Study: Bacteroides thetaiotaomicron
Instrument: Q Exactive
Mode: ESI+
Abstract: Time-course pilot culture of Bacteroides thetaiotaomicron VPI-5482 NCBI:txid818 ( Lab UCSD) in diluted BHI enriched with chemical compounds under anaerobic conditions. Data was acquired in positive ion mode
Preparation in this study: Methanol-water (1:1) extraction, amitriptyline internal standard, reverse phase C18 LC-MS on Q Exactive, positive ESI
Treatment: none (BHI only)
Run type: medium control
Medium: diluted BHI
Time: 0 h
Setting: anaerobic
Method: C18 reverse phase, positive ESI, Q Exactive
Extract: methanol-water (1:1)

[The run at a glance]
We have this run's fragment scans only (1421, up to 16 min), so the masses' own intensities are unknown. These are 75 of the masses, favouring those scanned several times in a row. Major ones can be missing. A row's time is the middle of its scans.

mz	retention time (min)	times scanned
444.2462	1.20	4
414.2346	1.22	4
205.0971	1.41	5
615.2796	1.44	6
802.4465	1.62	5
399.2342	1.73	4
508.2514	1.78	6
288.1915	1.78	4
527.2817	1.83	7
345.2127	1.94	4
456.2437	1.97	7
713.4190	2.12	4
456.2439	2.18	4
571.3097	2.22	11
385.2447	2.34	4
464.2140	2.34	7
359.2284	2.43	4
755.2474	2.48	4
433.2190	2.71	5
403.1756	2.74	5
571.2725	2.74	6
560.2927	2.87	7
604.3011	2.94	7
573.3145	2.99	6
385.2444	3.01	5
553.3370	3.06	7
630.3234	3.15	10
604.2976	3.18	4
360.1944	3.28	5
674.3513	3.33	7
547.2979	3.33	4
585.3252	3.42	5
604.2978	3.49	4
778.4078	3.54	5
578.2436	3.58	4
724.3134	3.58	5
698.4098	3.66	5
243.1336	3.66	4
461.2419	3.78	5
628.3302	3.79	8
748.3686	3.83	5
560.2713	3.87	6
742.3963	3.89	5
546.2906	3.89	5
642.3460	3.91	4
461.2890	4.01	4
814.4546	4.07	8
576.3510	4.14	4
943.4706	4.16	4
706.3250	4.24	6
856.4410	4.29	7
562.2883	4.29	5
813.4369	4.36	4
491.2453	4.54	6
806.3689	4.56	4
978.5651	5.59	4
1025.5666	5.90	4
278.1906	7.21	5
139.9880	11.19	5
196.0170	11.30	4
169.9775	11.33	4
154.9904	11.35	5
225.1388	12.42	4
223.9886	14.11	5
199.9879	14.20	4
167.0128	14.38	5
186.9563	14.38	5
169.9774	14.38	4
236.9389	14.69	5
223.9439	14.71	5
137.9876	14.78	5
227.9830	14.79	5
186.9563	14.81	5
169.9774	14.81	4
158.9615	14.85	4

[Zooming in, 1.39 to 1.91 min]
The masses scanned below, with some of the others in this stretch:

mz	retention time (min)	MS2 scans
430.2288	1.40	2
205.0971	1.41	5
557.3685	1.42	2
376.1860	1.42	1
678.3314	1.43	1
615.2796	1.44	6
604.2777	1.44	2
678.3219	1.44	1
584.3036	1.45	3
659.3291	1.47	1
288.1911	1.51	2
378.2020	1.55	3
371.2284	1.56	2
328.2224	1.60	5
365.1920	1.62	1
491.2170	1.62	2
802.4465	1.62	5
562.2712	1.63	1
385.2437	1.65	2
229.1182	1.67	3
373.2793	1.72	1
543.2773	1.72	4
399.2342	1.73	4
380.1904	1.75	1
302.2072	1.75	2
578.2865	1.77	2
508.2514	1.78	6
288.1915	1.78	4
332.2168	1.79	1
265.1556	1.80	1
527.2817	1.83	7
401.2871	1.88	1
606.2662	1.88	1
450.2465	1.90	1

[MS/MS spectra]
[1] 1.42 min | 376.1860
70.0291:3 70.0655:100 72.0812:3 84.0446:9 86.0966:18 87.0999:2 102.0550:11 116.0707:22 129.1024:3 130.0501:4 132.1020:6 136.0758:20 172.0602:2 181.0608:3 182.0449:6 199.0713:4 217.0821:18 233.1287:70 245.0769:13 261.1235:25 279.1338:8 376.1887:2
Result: Tentatively Pro-Tyr-Pro, O=C(NC(Cc1ccc(O)cc1)C(=O)N1CCCC1C(=O)O)C1CCCN1 or a related isomer (C19H25N3O5, [M+H]+). Estimated probability 0.67.
Fragment ions:
- 70.0655 C4H8N+
- 84.0446 C4H6NO+
- 86.0966 C5H12N+
- 102.0550 C4H8NO2+
- 116.0707 C5H10NO2+
- 130.0501 C5H8NO3+
- 132.1020 C6H14NO2+
- 136.0758 C8H10NO+
- 182.0449 C8H8NO4+
- 217.0821 C8H13N2O5+
- 233.1287 C13H17N2O2+
- 261.1235 C14H17N2O3+
- 279.1338 C14H19N2O4+ loss of C5H7NO
- 376.1887 precursor

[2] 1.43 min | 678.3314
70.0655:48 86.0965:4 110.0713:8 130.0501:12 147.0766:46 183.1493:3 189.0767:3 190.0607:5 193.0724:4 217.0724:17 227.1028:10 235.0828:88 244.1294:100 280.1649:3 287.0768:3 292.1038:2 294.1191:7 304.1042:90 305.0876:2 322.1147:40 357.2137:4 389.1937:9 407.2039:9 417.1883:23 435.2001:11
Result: Best ion formula, uncertain: C27H48N7O13+. Another ion of the same compound would help confirm this. Estimated probability 0.84.
Fragment ions:
- 70.0655 C4H8N+
- 110.0713 C5H8N3+
- 130.0501 C5H8NO3+
- 147.0766 C5H11N2O3+
- 190.0607 C9H8N3O2+
- 193.0724 C8H9N4O2+
- 217.0724 C10H9N4O2+
- 227.1028 C10H15N2O4+
- 235.0828 C10H11N4O3+
- 244.1294 C10H18N3O4+
- 389.1937 C17H29N2O8+
- 417.1883 C18H29N2O9+

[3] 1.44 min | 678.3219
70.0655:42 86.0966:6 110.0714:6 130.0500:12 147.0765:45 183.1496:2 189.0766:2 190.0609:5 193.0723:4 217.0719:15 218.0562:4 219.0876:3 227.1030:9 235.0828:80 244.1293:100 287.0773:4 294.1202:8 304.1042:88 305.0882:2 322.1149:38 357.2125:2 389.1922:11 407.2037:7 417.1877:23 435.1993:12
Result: Best ion formula, uncertain: C29H44N9O10+. Estimated probability 0.85. Class: Polypeptides.
Fragment ions:
- 70.0655 C4H8N+
- 86.0966 C5H12N+
- 110.0714 C5H8N3+
- 130.0500 C5H8NO3+
- 147.0765 C5H11N2O3+
- 190.0609 C9H8N3O2+
- 193.0723 C8H9N4O2+
- 235.0828 C10H11N4O3+
- 244.1293 C10H18N3O4+

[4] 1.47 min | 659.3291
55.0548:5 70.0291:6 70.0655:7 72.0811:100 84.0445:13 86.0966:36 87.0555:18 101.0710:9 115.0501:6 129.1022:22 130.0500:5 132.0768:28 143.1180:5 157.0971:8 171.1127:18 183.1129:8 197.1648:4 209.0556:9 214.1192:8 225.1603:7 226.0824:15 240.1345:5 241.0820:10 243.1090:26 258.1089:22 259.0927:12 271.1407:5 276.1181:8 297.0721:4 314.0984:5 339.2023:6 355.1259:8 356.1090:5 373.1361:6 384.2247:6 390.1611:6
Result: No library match. No confident formula. Small ions: 130.0500 C5H8NO3+, 115.0501 C4H7N2O2+, 101.0710 C4H9N2O+, 87.0555 C3H7N2O+, 86.0966 C5H12N+, 84.0445 C4H6NO+, 72.0811 C4H10N+, 70.0655 C4H8N+, 70.0291 C3H4NO+.

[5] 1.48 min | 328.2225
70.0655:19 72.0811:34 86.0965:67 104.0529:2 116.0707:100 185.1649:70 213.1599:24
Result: Ion C16H30N3O4+, likely [M+H]+ of C16H29N3O4; structure open. Estimated probability 0.99. Class: Carboxylic acids and derivatives.
Fragment ions:
- 70.0655 C4H8N+
- 72.0811 C4H10N+
- 86.0965 C5H12N+
- 116.0707 C5H10NO2+
- 185.1649 C10H21N2O+
- 213.1599 C11H21N2O2+
Structure candidates for C16H29N3O4 [M+H]+, most likely first:
- Ile-Val-Pro, CCC(C)C(N)C(=O)NC(C(=O)N1CCCC1C(=O)O)C(C)C (10%)
- Val-Ile-Pro, CCC(C)C(NC(=O)C(N)C(C)C)C(=O)N1CCCC1C(=O)O (8%)
- Leu-Val-Pro, CC(C)CC(N)C(=O)NC(C(=O)N1CCCC1C(=O)O)C(C)C (6%)
- Val-Leu-Pro, CC(C)CC(NC(=O)C(N)C(C)C)C(=O)N1CCCC1C(=O)O (4%)
- something else (72%)

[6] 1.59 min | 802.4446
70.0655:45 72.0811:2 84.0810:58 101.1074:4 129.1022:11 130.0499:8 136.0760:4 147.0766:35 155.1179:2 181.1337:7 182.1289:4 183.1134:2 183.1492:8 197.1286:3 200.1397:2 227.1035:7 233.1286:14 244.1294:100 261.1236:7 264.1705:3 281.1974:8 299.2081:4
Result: Likely CC(NC(=O)C(N)CCCCN)C(=O)NC(C(=O)N1CCCC1C(=O)NC(Cc1ccc(O)cc1)C(=O)N1CCCC1C(=O)NC(CCC(N)=O)C(=O)O)C(C)C or a close isomer (C38H59N9O10, [M+H]+). Estimated probability 0.71. Class: Carboxylic acids and derivatives.
Fragment ions:
- 70.0655 C4H8N+
- 84.0810 C5H10N+
- 129.1022 C6H13N2O+
- 130.0499 C5H8NO3+
- 147.0766 C5H11N2O3+
- 181.1337 C10H17N2O+
- 182.1289 C9H16N3O+
- 183.1492 C10H19N2O+
- 233.1286 C13H17N2O2+
- 261.1236 C14H17N2O3+

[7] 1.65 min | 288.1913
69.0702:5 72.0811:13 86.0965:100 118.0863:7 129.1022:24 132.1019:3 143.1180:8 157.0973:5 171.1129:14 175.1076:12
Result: Tentatively Ile-Gly-Val, CCC(C)C(N)C(=O)NCC(=O)NC(C(=O)O)C(C)C or a related isomer (C13H25N3O4, [M+H]+). Estimated probability 0.57. Class: Polypeptides.
Fragment ions:
- 69.0702 C5H9+
- 72.0811 C4H10N+
- 86.0965 C5H12N+
- 118.0863 C5H12NO2+
- 129.1022 C6H13N2O+
- 143.1180 C7H15N2O+
- 157.0973 C7H13N2O2+
- 171.1129 C8H15N2O2+
- 175.1076 C7H15N2O3+

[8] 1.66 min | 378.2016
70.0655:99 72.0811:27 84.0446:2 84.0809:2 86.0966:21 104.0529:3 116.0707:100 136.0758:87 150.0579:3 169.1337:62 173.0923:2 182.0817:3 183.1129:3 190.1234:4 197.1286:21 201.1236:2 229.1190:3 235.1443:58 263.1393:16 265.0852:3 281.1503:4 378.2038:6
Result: Ion C19H28N3O5+, likely [M+H]+ of C19H27N3O5; structure open. Estimated probability 0.97. Class: Carboxylic acids and derivatives.
Fragment ions:
- 70.0655 C4H8N+
- 72.0811 C4H10N+
- 86.0966 C5H12N+
- 116.0707 C5H10NO2+
- 136.0758 C8H10NO+
- 169.1337 C9H17N2O+
- 190.1234 C12H16NO+
- 197.1286 C10H17N2O2+
- 235.1443 C13H19N2O2+
- 263.1393 C14H19N2O3+
- 378.2038 precursor
Structure candidates for C19H27N3O5 [M+H]+, most likely first:
- Val-Tyr-Pro, CC(C)C(N)C(=O)NC(Cc1ccc(O)cc1)C(=O)N1CCCC1C(=O)O (27%)
- Tyr-Val-Pro, CC(C)C(NC(=O)C(N)Cc1ccc(O)cc1)C(=O)N1CCCC1C(=O)O (20%)
- something else (53%)

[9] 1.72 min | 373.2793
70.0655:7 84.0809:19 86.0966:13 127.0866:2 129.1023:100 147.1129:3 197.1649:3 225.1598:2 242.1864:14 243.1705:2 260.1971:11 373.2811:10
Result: Tentatively Lys-Ile-Leu, CCC(C)C(NC(=O)C(N)CCCCN)C(=O)NC(CC(C)C)C(=O)O or a related isomer (C18H36N4O4, [M+H]+). Estimated probability 0.52. Class: Polypeptides.
Fragment ions:
- 70.0655 C4H8N+
- 84.0809 C5H10N+
- 86.0966 C5H12N+
- 129.1023 C6H13N2O+
- 242.1864 C12H24N3O2+
- 260.1971 C12H26N3O3+
- 373.2811 precursor

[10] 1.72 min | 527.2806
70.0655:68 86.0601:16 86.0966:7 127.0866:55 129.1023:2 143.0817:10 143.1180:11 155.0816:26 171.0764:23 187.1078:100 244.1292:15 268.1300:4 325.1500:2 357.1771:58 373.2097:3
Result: Ion C23H39N6O8+, likely [M+H]+ of C23H38N6O8; structure open. Estimated probability 0.87.
Fragment ions:
- 70.0655 C4H8N+
- 86.0601 C4H8NO+
- 86.0966 C5H12N+
- 127.0866 C6H11N2O+
- 143.0817 C6H11N2O2+
- 143.1180 C7H15N2O+
- 155.0816 C7H11N2O2+
- 171.0764 C7H11N2O3+
- 187.1078 C8H15N2O3+
- 244.1292 C10H18N3O4+
- 268.1300 C12H18N3O4+
- 357.1771 C15H25N4O6+

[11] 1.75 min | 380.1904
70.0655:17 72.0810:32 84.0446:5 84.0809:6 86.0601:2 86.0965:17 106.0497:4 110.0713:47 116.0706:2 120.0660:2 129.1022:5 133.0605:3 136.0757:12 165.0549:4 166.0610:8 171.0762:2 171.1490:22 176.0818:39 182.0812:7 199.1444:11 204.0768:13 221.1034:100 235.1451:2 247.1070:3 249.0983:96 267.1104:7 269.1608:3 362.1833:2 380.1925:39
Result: Ion C17H26N5O5+, likely [M+H]+ of C17H25N5O5; structure open. Estimated probability 0.73.
Fragment ions:
- 70.0655 C4H8N+
- 72.0810 C4H10N+
- 84.0446 C4H6NO+
- 84.0809 C5H10N+
- 86.0965 C5H12N+
- 110.0713 C5H8N3+
- 129.1022 C6H13N2O+
- 136.0757 C8H10NO+
- 166.0610 C7H8N3O2+
- 171.1490 C9H19N2O+
- 176.0818 C9H10N3O+
- 182.0812 C9H12NO3+
- 199.1444 C10H19N2O2+
- 204.0768 C10H10N3O2+
- 221.1034 C10H13N4O2+
- 249.0983 C11H13N4O3+
- 380.1925 precursor

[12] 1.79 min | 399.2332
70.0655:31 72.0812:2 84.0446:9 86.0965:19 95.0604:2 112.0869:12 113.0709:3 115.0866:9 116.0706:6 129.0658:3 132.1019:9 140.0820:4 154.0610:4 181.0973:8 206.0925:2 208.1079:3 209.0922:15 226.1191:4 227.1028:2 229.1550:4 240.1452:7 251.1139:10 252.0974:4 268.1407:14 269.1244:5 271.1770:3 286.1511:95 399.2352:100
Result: Likely magnesium adduct ion: MgC18H35N2O6+. Estimated probability 0.51.

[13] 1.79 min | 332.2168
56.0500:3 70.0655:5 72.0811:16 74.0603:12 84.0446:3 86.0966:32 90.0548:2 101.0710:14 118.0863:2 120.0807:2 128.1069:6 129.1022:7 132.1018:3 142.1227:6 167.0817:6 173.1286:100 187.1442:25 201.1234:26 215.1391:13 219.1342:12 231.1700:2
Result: Ion C15H30N3O5+, likely [M+H]+ of C15H29N3O5; structure open. Estimated probability 1.00.
Fragment ions:
- 70.0655 C4H8N+
- 72.0811 C4H10N+
- 74.0603 C3H8NO+
- 86.0966 C5H12N+
- 101.0710 C4H9N2O+
- 128.1069 C7H14NO+
- 129.1022 C6H13N2O+
- 142.1227 C8H16NO+
- 167.0817 C8H11N2O2+
- 173.1286 C8H17N2O2+
- 187.1442 C9H19N2O2+
- 201.1234 C9H17N2O3+
- 215.1391 C10H19N2O3+
- 219.1342 C9H19N2O4+
Structure candidates for C15H29N3O5 [M+H]+, most likely first:
- Thr-Val-Leu, CC(C)CC(NC(=O)C(NC(=O)C(N)C(C)O)C(C)C)C(=O)O (20%)
- Thr-Val-Ile, CCC(C)C(NC(=O)C(NC(=O)C(N)C(C)O)C(C)C)C(=O)O (14%)
- something else (66%)

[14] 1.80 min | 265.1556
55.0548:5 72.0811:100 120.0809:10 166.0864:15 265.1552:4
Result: Likely Valylphenylalanine, CC(C)C(N)C(=O)NC(Cc1ccccc1)C(=O)O or a close isomer (C14H20N2O3, [M+H]+). Estimated probability 0.77. Class: Carboxylic acids and derivatives.
Fragment ions:
- 55.0548 C4H7+
- 72.0811 C4H10N+
- 120.0809 C8H10N+
- 166.0864 C9H12NO2+ loss of C5H9NO
- 265.1552 precursor

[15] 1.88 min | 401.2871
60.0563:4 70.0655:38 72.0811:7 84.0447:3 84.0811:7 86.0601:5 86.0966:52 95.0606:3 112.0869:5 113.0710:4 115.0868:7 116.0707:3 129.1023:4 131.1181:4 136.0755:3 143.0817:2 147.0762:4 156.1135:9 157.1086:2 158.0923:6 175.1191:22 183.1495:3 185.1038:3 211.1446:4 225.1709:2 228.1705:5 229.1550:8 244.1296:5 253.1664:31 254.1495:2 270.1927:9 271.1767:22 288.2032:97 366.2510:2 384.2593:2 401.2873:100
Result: Tentatively Ile-Arg-Leu, CCC(C)C(N)C(=O)NC(CCCN=C(N)N)C(=O)NC(CC(C)C)C(=O)O or a related isomer (C18H36N6O4, [M+H]+). Estimated probability 0.53. Class: Polypeptides.
Fragment ions:
- 70.0655 C4H8N+
- 72.0811 C4H10N+
- 84.0811 C5H10N+
- 86.0601 C4H8NO+
- 86.0966 C5H12N+
- 112.0869 C5H10N3+
- 113.0710 C5H9N2O+
- 115.0868 C5H11N2O+
- 129.1023 C6H13N2O+
- 147.0762 C5H11N2O3+
- 156.1135 C7H14N3O+
- 158.0923 C6H12N3O2+
- 175.1191 C6H15N4O2+
- 211.1446 C11H19N2O2+
- 228.1705 C11H22N3O2+
- 229.1550 C11H21N2O3+
- 244.1296 C10H18N3O4+
- 253.1664 C12H21N4O2+
- 270.1927 C12H24N5O2+
- 271.1767 C12H23N4O3+
- 288.2032 C12H26N5O3+
- 401.2873 precursor

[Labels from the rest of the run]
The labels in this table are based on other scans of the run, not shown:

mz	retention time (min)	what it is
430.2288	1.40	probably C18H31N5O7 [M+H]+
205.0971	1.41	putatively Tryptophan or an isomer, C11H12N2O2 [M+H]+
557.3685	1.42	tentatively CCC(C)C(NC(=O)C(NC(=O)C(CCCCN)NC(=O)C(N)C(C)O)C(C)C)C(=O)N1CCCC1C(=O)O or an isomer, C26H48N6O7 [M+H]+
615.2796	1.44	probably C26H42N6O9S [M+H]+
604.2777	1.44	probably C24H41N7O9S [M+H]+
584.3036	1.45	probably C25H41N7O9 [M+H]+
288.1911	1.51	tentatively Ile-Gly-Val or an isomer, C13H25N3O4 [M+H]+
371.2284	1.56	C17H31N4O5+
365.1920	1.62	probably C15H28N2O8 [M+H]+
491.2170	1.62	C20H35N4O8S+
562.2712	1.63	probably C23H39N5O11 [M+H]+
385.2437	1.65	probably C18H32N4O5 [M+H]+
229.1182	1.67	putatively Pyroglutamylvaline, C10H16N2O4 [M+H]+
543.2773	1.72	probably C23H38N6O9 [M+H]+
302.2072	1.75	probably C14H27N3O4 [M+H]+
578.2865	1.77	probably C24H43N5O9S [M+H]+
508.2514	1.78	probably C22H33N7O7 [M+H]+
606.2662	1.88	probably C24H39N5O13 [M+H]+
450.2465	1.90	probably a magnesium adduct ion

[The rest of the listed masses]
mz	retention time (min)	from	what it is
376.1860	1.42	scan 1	tentatively Pro-Tyr-Pro or an isomer, C19H25N3O5 [M+H]+
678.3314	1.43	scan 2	tentatively C27H48N7O13+
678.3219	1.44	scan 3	tentatively C29H44N9O10+
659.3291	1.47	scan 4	no label
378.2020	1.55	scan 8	probably C19H27N3O5 [M+H]+
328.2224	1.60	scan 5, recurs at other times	probably C16H29N3O4 [M+H]+ (perhaps background, or a peak's tail)
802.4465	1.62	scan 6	likely CC(NC(=O)C(N)CCCCN)C(=O)NC(C(=O)N1CCCC1C(=O)NC(Cc1ccc(O)cc1)C(=O)N1CCCC1C(=O)NC(CCC(N)=O)C(=O)O)C(C)C or an isomer, C38H59N9O10 [M+H]+
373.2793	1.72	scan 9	tentatively Lys-Ile-Leu or an isomer, C18H36N4O4 [M+H]+
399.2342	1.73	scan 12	probably a magnesium adduct ion
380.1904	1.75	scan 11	probably C17H25N5O5 [M+H]+
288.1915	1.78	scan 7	tentatively Ile-Gly-Val or an isomer, C13H25N3O4 [M+H]+
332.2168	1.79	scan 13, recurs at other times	probably C15H29N3O5 [M+H]+ (perhaps background, or a peak's tail)
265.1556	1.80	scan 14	likely Valylphenylalanine or an isomer, C14H20N2O3 [M+H]+
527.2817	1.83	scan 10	probably C23H38N6O8 [M+H]+
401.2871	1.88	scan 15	tentatively Ile-Arg-Leu or an isomer, C18H36N6O4 [M+H]+